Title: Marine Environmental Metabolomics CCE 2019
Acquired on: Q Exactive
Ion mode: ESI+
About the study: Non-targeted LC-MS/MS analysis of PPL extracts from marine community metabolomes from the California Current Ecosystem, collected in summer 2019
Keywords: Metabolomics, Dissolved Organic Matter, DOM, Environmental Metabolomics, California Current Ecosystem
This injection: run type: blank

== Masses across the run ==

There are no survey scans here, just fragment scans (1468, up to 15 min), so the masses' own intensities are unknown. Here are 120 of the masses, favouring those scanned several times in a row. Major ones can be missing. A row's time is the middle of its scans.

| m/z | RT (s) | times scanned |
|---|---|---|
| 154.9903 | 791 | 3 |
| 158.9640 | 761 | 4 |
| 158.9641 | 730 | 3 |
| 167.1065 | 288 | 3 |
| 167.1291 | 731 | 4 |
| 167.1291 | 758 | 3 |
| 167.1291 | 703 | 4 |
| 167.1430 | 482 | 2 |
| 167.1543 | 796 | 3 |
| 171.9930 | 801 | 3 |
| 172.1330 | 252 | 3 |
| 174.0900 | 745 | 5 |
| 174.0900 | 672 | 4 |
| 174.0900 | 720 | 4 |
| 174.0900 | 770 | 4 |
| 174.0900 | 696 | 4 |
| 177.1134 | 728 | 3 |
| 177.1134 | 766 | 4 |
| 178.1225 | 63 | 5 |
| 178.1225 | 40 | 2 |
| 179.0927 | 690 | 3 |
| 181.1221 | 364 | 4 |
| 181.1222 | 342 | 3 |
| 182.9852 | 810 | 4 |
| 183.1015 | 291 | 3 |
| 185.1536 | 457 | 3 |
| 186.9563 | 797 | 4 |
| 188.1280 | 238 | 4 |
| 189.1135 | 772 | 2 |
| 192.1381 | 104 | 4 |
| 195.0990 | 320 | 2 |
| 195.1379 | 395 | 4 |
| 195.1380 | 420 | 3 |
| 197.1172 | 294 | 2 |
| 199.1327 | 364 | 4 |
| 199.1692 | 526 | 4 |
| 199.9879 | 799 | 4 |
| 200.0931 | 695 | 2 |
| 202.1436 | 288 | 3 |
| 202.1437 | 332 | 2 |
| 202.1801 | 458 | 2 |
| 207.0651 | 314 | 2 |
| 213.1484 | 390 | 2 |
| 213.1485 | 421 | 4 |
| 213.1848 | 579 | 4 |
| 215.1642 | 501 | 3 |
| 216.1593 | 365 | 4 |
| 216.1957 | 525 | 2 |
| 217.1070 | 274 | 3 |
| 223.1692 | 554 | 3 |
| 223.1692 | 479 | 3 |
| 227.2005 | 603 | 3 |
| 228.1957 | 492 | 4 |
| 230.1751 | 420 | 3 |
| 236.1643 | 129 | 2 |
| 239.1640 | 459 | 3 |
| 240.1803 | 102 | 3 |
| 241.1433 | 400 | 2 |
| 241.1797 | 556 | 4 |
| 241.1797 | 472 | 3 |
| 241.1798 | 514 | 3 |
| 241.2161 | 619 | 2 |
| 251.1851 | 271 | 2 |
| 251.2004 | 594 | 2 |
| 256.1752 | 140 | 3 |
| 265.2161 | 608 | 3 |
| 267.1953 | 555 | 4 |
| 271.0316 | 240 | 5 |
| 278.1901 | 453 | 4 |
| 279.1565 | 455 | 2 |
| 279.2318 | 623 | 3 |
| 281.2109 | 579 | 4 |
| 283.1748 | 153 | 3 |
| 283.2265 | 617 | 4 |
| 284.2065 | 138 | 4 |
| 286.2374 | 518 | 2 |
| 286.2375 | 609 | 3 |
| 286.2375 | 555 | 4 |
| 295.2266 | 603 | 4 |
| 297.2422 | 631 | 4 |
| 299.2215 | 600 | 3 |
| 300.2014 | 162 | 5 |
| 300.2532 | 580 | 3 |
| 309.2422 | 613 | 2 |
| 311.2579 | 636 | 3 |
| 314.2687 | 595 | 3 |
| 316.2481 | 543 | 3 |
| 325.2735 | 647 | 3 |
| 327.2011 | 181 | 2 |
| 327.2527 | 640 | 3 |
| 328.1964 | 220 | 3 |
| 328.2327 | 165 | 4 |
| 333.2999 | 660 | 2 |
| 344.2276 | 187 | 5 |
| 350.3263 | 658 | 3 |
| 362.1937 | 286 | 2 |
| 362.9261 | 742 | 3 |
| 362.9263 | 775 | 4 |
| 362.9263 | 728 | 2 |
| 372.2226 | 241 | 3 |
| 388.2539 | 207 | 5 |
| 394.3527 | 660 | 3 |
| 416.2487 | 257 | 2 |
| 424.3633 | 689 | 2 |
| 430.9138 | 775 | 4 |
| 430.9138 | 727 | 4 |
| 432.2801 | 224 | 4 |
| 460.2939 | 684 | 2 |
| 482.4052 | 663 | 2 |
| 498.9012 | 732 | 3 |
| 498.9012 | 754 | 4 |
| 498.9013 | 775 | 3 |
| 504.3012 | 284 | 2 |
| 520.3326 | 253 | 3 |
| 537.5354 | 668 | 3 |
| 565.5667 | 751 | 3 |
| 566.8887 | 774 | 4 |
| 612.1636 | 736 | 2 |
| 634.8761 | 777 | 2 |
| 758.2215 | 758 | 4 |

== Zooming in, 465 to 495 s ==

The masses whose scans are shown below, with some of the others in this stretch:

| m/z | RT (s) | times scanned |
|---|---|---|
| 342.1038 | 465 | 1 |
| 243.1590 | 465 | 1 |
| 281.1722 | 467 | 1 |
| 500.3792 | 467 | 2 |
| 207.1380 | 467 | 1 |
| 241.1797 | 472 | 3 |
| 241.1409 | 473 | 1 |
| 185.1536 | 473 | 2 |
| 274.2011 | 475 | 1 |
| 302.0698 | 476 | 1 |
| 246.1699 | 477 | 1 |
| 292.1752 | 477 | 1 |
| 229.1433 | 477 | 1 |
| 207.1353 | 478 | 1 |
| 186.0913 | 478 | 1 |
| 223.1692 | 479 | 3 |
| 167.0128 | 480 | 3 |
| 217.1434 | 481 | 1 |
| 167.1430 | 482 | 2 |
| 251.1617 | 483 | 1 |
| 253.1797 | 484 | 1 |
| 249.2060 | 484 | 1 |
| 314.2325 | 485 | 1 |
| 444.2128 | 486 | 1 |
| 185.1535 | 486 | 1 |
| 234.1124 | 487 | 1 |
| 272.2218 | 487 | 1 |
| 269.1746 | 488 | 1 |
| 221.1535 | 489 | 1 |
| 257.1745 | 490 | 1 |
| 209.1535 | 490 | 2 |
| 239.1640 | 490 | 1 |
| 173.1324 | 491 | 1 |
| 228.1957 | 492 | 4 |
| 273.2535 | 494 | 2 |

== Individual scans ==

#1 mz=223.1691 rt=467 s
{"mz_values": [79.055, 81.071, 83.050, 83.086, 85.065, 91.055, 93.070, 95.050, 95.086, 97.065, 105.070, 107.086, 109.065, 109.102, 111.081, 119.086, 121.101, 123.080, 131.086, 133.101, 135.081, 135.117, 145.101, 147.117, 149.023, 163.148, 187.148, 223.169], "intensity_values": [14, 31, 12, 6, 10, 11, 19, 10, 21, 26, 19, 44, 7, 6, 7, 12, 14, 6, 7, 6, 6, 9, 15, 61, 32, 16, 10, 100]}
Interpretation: Composition C14H23O2+; not identified further.
Peak assignments: 79.055: C6H7+ loss of C8H16O2; 81.071: C6H9+ loss of C8H14O2; 83.050: C5H7O+ loss of C9H16O; 83.086: C6H11+ loss of C8H12O2; 85.065: C5H9O+ loss of C9H14O; 91.055: C7H7+ loss of C7H16O2; 93.070: C7H9+ loss of C7H14O2; 95.050: C6H7O+ loss of C8H16O; 95.086: C7H11+ loss of C7H12O2; 97.065: C6H9O+ loss of C8H14O; 105.070: C8H9+ loss of C6H14O2; 107.086: C8H11+ loss of C6H12O2; 109.065: C7H9O+ loss of C7H14O; 109.102: C8H13+ loss of C6H10O2; 111.081: C7H11O+ loss of C7H12O; 119.086: C9H11+ loss of C5H12O2; 121.101: C9H13+ loss of C5H10O2; 123.080: C8H11O+ loss of C6H12O; 133.101: C10H13+ loss of C4H10O2; 135.081: C9H11O+ loss of C5H12O; 135.117: C10H15+ loss of C4H8O2; 145.101: C11H13+; 147.117: C11H15+ loss of C3H8O2; 163.148: C12H19+ loss of C2H4O2; 187.148: C14H19+ loss of 2 H2O; 223.169: C14H23O2+ precursor

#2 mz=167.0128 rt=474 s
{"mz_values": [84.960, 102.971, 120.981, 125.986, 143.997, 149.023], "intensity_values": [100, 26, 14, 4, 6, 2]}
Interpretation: Likely inorganic or metal-containing ion.

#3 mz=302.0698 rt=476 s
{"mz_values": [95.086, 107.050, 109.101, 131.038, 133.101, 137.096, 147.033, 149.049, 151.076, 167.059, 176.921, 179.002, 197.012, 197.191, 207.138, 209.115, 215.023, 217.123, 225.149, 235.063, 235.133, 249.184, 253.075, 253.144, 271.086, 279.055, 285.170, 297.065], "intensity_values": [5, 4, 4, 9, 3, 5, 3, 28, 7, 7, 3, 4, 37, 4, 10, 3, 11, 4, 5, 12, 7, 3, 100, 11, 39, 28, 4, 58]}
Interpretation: Likely calcium adduct ion: CaC14H16NO4+.

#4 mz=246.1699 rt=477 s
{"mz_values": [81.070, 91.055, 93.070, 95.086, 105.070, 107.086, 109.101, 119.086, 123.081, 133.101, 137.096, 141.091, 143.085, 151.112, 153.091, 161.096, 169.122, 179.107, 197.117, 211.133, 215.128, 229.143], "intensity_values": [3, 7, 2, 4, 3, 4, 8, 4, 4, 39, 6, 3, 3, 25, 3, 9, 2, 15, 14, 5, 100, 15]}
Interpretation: Likely formula C12H20O4 ([M+NH4]+, ion C12H24NO4+).
Peak assignments: 91.055: C7H7+; 107.086: C8H11+; 109.101: C8H13+ loss of C4H11NO4; 123.081: C8H11O+; 133.101: C10H13+; 137.096: C9H13O+; 151.112: C10H15O+; 161.096: C11H13O+; 179.107: C11H15O2+; 197.117: C11H17O3+; 211.133: C12H19O3+ loss of H2O + NH3; 215.128: C11H19O4+ loss of CH5N; 229.143: C12H21O4+ loss of NH3
Chance of each structure for C12H20O4 [M+NH4]+: COC(=O)CCCCCCC1CCC(=O)O1 (in silico), p=0.06; none of these, p=0.94

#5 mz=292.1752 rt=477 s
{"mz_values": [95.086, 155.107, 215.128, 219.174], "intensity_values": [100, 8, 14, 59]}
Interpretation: Likely formula C13H22O6 ([M+NH4]+, ion C13H26NO6+). Likely class: Carboxylic acids and derivatives.
Peak assignments: 95.086: C7H11+ loss of C6H15NO6; 155.107: C9H15O2+ loss of C4H11NO4; 215.128: C11H19O4+ loss of C2H7NO2

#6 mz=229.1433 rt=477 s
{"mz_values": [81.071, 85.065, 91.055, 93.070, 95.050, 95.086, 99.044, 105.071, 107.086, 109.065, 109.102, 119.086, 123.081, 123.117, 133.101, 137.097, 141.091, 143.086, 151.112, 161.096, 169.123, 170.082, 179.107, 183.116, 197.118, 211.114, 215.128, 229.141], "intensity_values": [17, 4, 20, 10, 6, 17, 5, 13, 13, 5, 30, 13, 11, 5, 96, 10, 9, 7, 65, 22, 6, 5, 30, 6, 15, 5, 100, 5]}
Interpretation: Elutes with scan 4, and the two masses fit one molecule, C12H20O4, as [M+NH4]+ there and [M+H]+ here. The ion is then C12H21O4+.
Peak assignments: 81.071: C6H9+ loss of C6H12O4; 85.065: C5H9O+ loss of C7H12O3; 91.055: C7H7+; 93.070: C7H9+ loss of C5H12O4; 95.050: C6H7O+ loss of C6H14O3; 95.086: C7H11+ loss of C5H10O4; 105.071: C8H9+; 107.086: C8H11+ loss of C4H10O4; 109.065: C7H9O+ loss of C5H12O3; 109.102: C8H13+ loss of C4H8O4; 119.086: C9H11+; 123.117: C9H15+ loss of C3H6O4; 133.101: C10H13+; 143.086: C11H11+; 151.112: C10H15O+ loss of C2H6O3; 161.096: C11H13O+; 179.107: C11H15O2+; 197.118: C11H17O3+ loss of CH4O; 215.128: C11H19O4+ loss of CH2

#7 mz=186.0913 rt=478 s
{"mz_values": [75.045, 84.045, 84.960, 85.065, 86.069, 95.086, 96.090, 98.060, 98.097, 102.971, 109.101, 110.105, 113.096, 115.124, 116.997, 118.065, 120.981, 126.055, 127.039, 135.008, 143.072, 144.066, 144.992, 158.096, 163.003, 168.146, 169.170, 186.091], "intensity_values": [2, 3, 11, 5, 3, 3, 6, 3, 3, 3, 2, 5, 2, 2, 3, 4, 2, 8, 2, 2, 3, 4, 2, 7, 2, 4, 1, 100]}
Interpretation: Tentative composition C12H12NO+. This spectrum alone may not be enough to confirm it.

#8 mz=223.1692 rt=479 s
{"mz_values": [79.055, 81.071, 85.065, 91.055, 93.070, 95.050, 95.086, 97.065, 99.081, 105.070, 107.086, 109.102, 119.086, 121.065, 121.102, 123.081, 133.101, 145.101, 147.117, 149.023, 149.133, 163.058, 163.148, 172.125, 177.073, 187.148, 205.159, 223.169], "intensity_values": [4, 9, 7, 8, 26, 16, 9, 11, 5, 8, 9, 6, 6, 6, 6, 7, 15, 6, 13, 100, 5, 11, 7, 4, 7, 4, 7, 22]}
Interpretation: Composition C14H23O2+; not identified further. Some main peaks are unassigned, so the spectrum may be mixed.

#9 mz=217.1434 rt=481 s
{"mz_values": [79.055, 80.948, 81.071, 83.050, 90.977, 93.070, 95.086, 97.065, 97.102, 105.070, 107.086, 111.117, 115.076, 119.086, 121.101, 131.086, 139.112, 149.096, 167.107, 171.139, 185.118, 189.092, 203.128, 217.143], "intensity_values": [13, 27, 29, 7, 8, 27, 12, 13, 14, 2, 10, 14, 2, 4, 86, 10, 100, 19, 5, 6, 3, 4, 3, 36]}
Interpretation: [M+H]+ of C11H20O4. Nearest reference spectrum 10-Methoxy-10-oxodecanoic acid, C(CCCCCCCC(=O)OC)C(=O)O; the fit is partial, so an isomer is as likely. Shorthand FA 10:1;O2 methyl ester. (Hydroxy acids and derivatives).
Peak assignments: 79.055: C6H7+; 81.071: C6H9+ loss of C5H12O4; 83.050: C5H7O+ loss of C6H14O3; 93.070: C7H9+; 95.086: C7H11+ loss of C4H10O4; 97.065: C6H9O+ loss of C5H12O3; 97.102: C7H13+ loss of C4H8O4; 105.070: C8H9+; 107.086: C8H11+; 111.117: C8H15+ loss of C3H6O4; 115.076: C6H11O2+ loss of C5H10O2; 119.086: C9H11+; 121.101: C9H13+; 131.086: C10H11+; 139.112: C9H15O+ loss of C2H6O3; 149.096: C10H13O+; 167.107: C10H15O2+; 171.139: C10H19O2+ loss of CH2O2; 185.118: C10H17O3+ loss of CH4O; 203.128: C10H19O4+ loss of CH2; 217.143: C11H21O4+ precursor

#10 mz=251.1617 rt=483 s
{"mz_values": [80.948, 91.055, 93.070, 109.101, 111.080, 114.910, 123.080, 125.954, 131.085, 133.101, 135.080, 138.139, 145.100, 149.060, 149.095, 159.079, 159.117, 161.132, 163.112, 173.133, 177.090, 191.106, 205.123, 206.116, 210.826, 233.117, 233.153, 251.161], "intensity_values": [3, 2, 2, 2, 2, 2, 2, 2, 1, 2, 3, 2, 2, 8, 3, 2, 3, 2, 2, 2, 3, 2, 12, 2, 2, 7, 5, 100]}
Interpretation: Losses from the precursor: H2O to 233.153. No formula scored well. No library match.

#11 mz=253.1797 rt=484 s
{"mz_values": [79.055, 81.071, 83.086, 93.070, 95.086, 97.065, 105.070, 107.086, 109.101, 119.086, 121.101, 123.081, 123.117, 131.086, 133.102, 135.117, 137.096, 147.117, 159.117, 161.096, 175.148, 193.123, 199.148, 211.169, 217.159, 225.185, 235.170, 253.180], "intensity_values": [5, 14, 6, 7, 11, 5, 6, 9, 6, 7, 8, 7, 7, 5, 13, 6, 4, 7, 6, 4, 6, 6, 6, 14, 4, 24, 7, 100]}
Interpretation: Composition C15H25O3+; not identified further.
Peak assignments: 79.055: C6H7+ loss of C9H18O3; 81.071: C6H9+ loss of C9H16O3; 83.086: C6H11+ loss of C9H14O3; 93.070: C7H9+ loss of C8H16O3; 95.086: C7H11+ loss of C8H14O3; 97.065: C6H9O+ loss of C9H16O2; 105.070: C8H9+ loss of C7H16O3; 107.086: C8H11+ loss of C7H14O3; 109.101: C8H13+ loss of C7H12O3; 119.086: C9H11+ loss of C6H14O3; 121.101: C9H13+ loss of C6H12O3; 123.081: C8H11O+ loss of C7H14O2; 123.117: C9H15+ loss of C6H10O3; 131.086: C10H11+; 133.102: C10H13+ loss of C5H12O3; 135.117: C10H15+ loss of C5H10O3; 137.096: C9H13O+ loss of C6H12O2; 147.117: C11H15+ loss of C4H10O3; 159.117: C12H15+; 175.148: C13H19+ loss of C2H6O3; 193.123: C12H17O2+ loss of C3H8O; 199.148: C15H19+ loss of 3 H2O; 211.169: C13H23O2+ loss of C2H2O; 217.159: C15H21O+ loss of 2 H2O; 225.185: C14H25O2+ loss of CO; 235.170: C15H23O2+ loss of H2O; 253.180: C15H25O3+ precursor

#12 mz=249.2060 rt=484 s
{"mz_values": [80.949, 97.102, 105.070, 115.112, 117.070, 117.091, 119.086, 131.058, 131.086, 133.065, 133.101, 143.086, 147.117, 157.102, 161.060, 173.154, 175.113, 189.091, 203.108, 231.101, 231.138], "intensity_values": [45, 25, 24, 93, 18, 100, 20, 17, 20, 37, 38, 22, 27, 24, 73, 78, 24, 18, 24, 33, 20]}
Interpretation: Likely formula C13H28O4 ([M+H]+, ion C13H29O4+). A better scan would help confirm this.
Peak assignments: 97.102: C7H13+; 105.070: C8H9+; 115.112: C7H15O+ loss of C6H14O3; 117.091: C6H13O2+ loss of C7H16O2; 119.086: C9H11+; 133.101: C10H13+; 147.117: C11H15+; 173.154: C10H21O2+ loss of C3H8O2

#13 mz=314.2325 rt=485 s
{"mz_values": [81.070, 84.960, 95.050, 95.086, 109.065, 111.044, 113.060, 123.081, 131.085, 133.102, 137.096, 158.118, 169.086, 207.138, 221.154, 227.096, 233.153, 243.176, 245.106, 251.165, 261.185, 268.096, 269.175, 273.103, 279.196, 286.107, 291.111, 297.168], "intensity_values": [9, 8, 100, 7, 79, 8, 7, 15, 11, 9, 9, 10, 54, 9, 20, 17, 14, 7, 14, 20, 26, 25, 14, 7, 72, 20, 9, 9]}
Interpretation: Likely formula C17H28O4 ([M+NH4]+, ion C17H32NO4+).
Peak assignments: 81.070: C6H9+; 95.050: C6H7O+; 95.086: C7H11+; 109.065: C7H9O+; 111.044: C6H7O2+; 113.060: C6H9O2+; 123.081: C8H11O+ loss of C9H21NO3; 131.085: C10H11+; 133.102: C10H13+; 137.096: C9H13O+ loss of C8H19NO3; 158.118: C8H16NO2+ loss of C9H16O2; 169.086: C9H13O3+ loss of C8H19NO; 221.154: C14H21O2+; 233.153: C15H21O2+; 243.176: C17H23O+; 251.165: C15H23O3+; 269.175: C15H25O4+ loss of C2H7N; 279.196: C17H27O3+ loss of H2O + NH3

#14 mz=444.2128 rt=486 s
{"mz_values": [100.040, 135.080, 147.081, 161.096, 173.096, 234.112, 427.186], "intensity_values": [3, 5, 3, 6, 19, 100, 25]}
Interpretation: Likely CC(C)(c1ccc(OCC2CNC(=O)O2)cc1)c1ccc(OCC2CNC(=O)O2)cc1 (C23H26N2O6, [M+NH4]+). Likely class: Benzene and substituted derivatives.
Peak assignments: 135.080: C9H11O+; 161.096: C11H13O+; 173.096: C12H13O+; 234.112: C13H16NO3+
Chance of each structure for C23H26N2O6 [M+NH4]+: CC(C)(c1ccc(OCC2CNC(=O)O2)cc1)c1ccc(OCC2CNC(=O)O2)cc1, p=0.73; none of these, p=0.27

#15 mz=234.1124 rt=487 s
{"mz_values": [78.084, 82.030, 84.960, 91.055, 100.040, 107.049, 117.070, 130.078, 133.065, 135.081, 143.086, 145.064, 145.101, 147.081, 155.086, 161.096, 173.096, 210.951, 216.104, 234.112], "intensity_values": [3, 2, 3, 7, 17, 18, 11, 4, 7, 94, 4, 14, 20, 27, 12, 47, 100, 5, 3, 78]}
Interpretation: Composition C13H16NO3+; not identified further. Likely class: Phenol ethers.
Peak assignments: 91.055: C7H7+ loss of C6H9NO3; 100.040: C4H6NO2+ loss of C9H10O; 107.049: C7H7O+ loss of C6H9NO2; 117.070: C9H9+ loss of C4H7NO3; 133.065: C9H9O+ loss of C4H7NO2; 135.081: C9H11O+ loss of C4H5NO2; 145.064: C10H9O+ loss of C3H7NO2; 145.101: C11H13+ loss of C2H3NO3; 147.081: C10H11O+ loss of C3H5NO2; 155.086: C12H11+ loss of CH5NO3; 161.096: C11H13O+ loss of C2H3NO2; 173.096: C12H13O+ loss of CH3NO2; 234.112: C13H16NO3+ precursor

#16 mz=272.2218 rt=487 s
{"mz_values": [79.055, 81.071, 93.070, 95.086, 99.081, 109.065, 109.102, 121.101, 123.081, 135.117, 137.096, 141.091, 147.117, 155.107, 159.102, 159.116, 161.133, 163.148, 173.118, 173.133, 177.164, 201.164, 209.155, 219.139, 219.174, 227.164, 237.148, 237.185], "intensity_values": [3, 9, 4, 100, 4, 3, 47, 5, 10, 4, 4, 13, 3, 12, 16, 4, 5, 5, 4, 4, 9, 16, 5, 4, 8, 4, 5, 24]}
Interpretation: Likely formula C15H26O3 ([M+NH4]+, ion C15H30NO3+).
Peak assignments: 81.071: C6H9+ loss of C9H21NO3; 95.086: C7H11+ loss of C8H19NO3; 109.102: C8H13+ loss of C7H17NO3; 121.101: C9H13+; 123.081: C8H11O+; 141.091: C8H13O2+ loss of C7H17NO; 155.107: C9H15O2+ loss of C6H15NO; 159.102: C8H15O3+ loss of C7H15N; 161.133: C12H17+; 163.148: C12H19+; 173.133: C13H17+; 177.164: C13H21+; 201.164: C15H21+; 209.155: C13H21O2+; 219.174: C15H23O+ loss of 2 H2O + NH3

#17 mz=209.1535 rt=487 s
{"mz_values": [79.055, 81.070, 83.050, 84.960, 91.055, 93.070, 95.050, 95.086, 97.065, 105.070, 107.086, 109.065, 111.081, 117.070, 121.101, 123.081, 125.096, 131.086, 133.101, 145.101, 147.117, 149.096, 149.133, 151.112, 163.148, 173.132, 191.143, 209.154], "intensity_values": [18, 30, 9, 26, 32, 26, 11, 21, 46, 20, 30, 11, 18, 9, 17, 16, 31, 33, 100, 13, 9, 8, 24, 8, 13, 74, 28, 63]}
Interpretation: Composition C13H21O2+; not identified further. Possibly formed in the source.
Peak assignments: 79.055: C6H7+ loss of C7H14O2; 81.070: C6H9+ loss of C7H12O2; 83.050: C5H7O+ loss of C8H14O; 91.055: C7H7+ loss of C6H14O2; 93.070: C7H9+ loss of C6H12O2; 95.050: C6H7O+ loss of C7H14O; 95.086: C7H11+ loss of C6H10O2; 97.065: C6H9O+ loss of C7H12O; 105.070: C8H9+ loss of C5H12O2; 107.086: C8H11+ loss of C5H10O2; 109.065: C7H9O+ loss of C6H12O; 111.081: C7H11O+ loss of C6H10O; 121.101: C9H13+ loss of C4H8O2; 123.081: C8H11O+ loss of C5H10O; 125.096: C8H13O+ loss of C5H8O; 131.086: C10H11+; 133.101: C10H13+ loss of C3H8O2; 145.101: C11H13+; 147.117: C11H15+ loss of C2H6O2; 149.096: C10H13O+ loss of C3H8O; 149.133: C11H17+ loss of C2H4O2; 151.112: C10H15O+ loss of C3H6O; 163.148: C12H19+ loss of CH2O2; 173.132: C13H17+ loss of 2 H2O; 191.143: C13H19O+ loss of H2O; 209.154: C13H21O2+ precursor

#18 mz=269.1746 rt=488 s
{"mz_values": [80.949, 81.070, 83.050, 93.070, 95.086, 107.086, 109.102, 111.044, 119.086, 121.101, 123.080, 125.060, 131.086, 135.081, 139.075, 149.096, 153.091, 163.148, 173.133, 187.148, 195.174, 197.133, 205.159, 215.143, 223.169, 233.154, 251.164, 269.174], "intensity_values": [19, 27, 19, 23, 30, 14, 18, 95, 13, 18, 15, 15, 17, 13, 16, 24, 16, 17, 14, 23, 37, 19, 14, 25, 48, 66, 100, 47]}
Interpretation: Composition C15H25O4+; not identified further.
Peak assignments: 81.070: C6H9+ loss of C9H16O4; 83.050: C5H7O+ loss of C10H18O3; 93.070: C7H9+ loss of C8H16O4; 95.086: C7H11+ loss of C8H14O4; 107.086: C8H11+ loss of C7H14O4; 109.102: C8H13+ loss of C7H12O4; 111.044: C6H7O2+ loss of C9H18O2; 119.086: C9H11+ loss of C6H14O4; 121.101: C9H13+ loss of C6H12O4; 123.080: C8H11O+ loss of C7H14O3; 125.060: C7H9O2+ loss of C8H16O2; 131.086: C10H11+; 135.081: C9H11O+ loss of C6H14O3; 139.075: C8H11O2+ loss of C7H14O2; 149.096: C10H13O+ loss of C5H12O3; 153.091: C9H13O2+ loss of C6H12O2; 163.148: C12H19+ loss of C3H6O4; 173.133: C13H17+; 187.148: C14H19+; 195.174: C13H23O+ loss of C2H2O3; 197.133: C15H17+; 205.159: C14H21O+ loss of CH2O2 + H2O; 215.143: C15H19O+ loss of 3 H2O; 223.169: C14H23O2+ loss of CH2O2; 233.154: C15H21O2+ loss of 2 H2O; 269.174: C15H25O4+ precursor

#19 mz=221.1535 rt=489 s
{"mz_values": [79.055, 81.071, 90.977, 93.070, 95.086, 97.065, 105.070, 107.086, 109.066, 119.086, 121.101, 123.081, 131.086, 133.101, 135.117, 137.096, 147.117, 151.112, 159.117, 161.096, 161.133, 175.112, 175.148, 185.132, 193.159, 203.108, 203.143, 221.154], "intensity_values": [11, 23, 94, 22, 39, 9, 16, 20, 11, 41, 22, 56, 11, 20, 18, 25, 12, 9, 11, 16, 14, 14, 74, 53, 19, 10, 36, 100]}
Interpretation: Composition C14H21O2+; not identified further.
Peak assignments: 79.055: C6H7+ loss of C8H14O2; 81.071: C6H9+ loss of C8H12O2; 93.070: C7H9+ loss of C7H12O2; 95.086: C7H11+ loss of C7H10O2; 97.065: C6H9O+ loss of C8H12O; 105.070: C8H9+ loss of C6H12O2; 107.086: C8H11+ loss of C6H10O2; 109.066: C7H9O+ loss of C7H12O; 119.086: C9H11+ loss of C5H10O2; 121.101: C9H13+ loss of C5H8O2; 123.081: C8H11O+ loss of C6H10O; 131.086: C10H11+ loss of C4H10O2; 133.101: C10H13+ loss of C4H8O2; 135.117: C10H15+ loss of C4H6O2; 137.096: C9H13O+ loss of C5H8O; 147.117: C11H15+ loss of C3H6O2; 151.112: C10H15O+ loss of C4H6O; 159.117: C12H15+ loss of C2H6O2; 161.096: C11H13O+ loss of C3H8O; 161.133: C12H17+ loss of C2H4O2; 175.112: C12H15O+ loss of C2H6O; 175.148: C13H19+ loss of CH2O2; 185.132: C14H17+ loss of 2 H2O; 193.159: C13H21O+ loss of CO; 203.143: C14H19O+ loss of H2O; 221.154: C14H21O2+ precursor

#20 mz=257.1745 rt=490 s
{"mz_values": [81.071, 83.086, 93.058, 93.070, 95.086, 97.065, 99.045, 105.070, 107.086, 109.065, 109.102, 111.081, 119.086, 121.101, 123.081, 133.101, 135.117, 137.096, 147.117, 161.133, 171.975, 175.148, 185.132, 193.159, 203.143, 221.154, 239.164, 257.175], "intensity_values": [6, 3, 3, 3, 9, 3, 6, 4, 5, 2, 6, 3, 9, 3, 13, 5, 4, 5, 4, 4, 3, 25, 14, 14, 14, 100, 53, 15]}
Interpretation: Likely formula C14H24O4 ([M+H]+, ion C14H25O4+). Likely class: Fatty Acyls.
Peak assignments: 81.071: C6H9+ loss of C8H16O4; 95.086: C7H11+ loss of C7H14O4; 99.045: C5H7O2+ loss of C9H18O2; 105.070: C8H9+; 107.086: C8H11+ loss of C6H14O4; 109.102: C8H13+ loss of C6H12O4; 119.086: C9H11+; 123.081: C8H11O+ loss of C6H14O3; 133.101: C10H13+; 137.096: C9H13O+ loss of C5H12O3; 147.117: C11H15+; 161.133: C12H17+; 175.148: C13H19+; 185.132: C14H17+; 193.159: C13H21O+ loss of CH2O2 + H2O; 203.143: C14H19O+ loss of 3 H2O; 221.154: C14H21O2+ loss of 2 H2O; 239.164: C14H23O3+ loss of H2O; 257.175: C14H25O4+ precursor

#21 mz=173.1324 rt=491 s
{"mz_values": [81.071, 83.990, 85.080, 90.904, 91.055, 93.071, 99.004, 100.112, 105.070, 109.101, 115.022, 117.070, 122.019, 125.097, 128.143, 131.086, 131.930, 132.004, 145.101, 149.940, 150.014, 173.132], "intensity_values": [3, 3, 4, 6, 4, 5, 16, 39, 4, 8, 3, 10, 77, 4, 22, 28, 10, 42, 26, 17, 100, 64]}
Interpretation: Composition C13H17+; not identified further. Some main peaks are unassigned, so the spectrum may be mixed.

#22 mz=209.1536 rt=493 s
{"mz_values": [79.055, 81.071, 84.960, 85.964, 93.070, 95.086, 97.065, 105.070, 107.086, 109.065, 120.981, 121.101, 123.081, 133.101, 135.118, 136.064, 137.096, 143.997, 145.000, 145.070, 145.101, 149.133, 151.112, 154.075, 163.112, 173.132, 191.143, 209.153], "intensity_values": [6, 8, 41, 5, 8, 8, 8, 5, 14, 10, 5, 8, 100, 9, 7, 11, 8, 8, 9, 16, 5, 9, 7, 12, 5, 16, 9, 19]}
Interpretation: Composition C13H21O2+; not identified further.
Peak assignments: 79.055: C6H7+ loss of C7H14O2; 81.071: C6H9+ loss of C7H12O2; 93.070: C7H9+ loss of C6H12O2; 95.086: C7H11+ loss of C6H10O2; 97.065: C6H9O+ loss of C7H12O; 105.070: C8H9+ loss of C5H12O2; 107.086: C8H11+ loss of C5H10O2; 109.065: C7H9O+ loss of C6H12O; 121.101: C9H13+ loss of C4H8O2; 123.081: C8H11O+ loss of C5H10O; 133.101: C10H13+ loss of C3H8O2; 135.118: C10H15+ loss of C3H6O2; 137.096: C9H13O+ loss of C4H8O; 145.101: C11H13+; 149.133: C11H17+ loss of C2H4O2; 151.112: C10H15O+ loss of C3H6O; 163.112: C11H15O+ loss of C2H6O; 173.132: C13H17+ loss of 2 H2O; 191.143: C13H19O+ loss of H2O; 209.153: C13H21O2+ precursor

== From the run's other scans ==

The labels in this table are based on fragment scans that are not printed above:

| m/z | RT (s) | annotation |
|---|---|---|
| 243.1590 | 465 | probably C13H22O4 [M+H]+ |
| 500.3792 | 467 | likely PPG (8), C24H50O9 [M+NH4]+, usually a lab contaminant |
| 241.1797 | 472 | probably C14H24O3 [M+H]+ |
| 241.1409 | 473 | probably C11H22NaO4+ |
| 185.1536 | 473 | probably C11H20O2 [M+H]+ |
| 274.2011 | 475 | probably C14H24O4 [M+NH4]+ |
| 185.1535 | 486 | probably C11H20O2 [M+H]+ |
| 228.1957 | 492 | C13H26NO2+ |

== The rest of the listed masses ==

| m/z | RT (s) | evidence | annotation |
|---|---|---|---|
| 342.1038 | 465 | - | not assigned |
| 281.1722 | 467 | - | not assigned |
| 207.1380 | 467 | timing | probably [M+H-2H2O]+ of the molecule that gives 243.1590 (C13H22O4) |
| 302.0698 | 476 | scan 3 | probably a calcium adduct ion |
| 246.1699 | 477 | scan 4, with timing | probably [M+NH4]+ of the molecule that gives 229.1433 (C12H20O4) |
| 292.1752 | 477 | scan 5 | probably C13H22O6 [M+NH4]+ |
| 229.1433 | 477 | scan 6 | probably C12H20O4 [M+H]+ |
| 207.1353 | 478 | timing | probably [M+Na]+ of the molecule that gives 185.1536 (C11H20O2) |
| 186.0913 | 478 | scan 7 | tentatively C12H12NO+ |
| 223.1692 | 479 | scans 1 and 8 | C14H23O2+ |
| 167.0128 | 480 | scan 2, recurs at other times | probably an inorganic or metal-containing ion (perhaps background, or a peak's tail) |
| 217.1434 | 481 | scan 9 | tentatively 10-Methoxy-10-oxodecanoic acid or an isomer, C11H20O4 [M+H]+, usually a lab contaminant |
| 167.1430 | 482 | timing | probably [M+H-H2O]+ of the molecule that gives 185.1535 (C11H20O2) |
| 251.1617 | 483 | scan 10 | not assigned |
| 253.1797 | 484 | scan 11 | C15H25O3+ |
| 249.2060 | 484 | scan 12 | probably C13H28O4 [M+H]+ |
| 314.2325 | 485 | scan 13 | probably C17H28O4 [M+NH4]+ |
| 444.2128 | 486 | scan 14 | likely CC(C)(c1ccc(OCC2CNC(=O)O2)cc1)c1ccc(OCC2CNC(=O)O2)cc1, C23H26N2O6 [M+NH4]+, usually a lab contaminant |
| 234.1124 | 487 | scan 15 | C13H16NO3+ |
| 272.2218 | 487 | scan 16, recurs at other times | probably C15H26O3 [M+NH4]+ (perhaps background, or a peak's tail) |
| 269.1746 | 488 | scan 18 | C15H25O4+ |
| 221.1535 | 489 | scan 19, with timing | probably [M+H-2H2O]+ of the molecule that gives 257.1745 (C14H24O4) |
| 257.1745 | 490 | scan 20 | probably C14H24O4 [M+H]+ |
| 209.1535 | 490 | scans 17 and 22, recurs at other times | C13H21O2+ (perhaps background, or a peak's tail) |
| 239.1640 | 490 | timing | probably [M+H-H2O]+ of the molecule that gives 257.1745 (C14H24O4) |
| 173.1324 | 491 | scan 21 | probably C13H17+ (the spectrum may be mixed) |
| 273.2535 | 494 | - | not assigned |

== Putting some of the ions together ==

- At 465 s, 2 masses probably come from one molecule, C13H22O4: 243.1590 [M+H]+ and 207.1380 [M+H-2H2O]+.
- At 473 s, 2 masses probably come from one molecule, C11H20O2: 185.1536 [M+H]+ and 207.1353 [M+Na]+.
- At 477 s, 2 masses probably come from one molecule, C12H20O4: 229.1433 [M+H]+ and 246.1699 [M+NH4]+.
- At 486 s, 2 masses probably come from one molecule, C11H20O2: 185.1535 [M+H]+ and 167.1430 [M+H-H2O]+.
- At 490 s, 3 masses probably come from one molecule, C14H24O4: 257.1745 [M+H]+, 239.1640 [M+H-H2O]+ and 221.1535 [M+H-2H2O]+.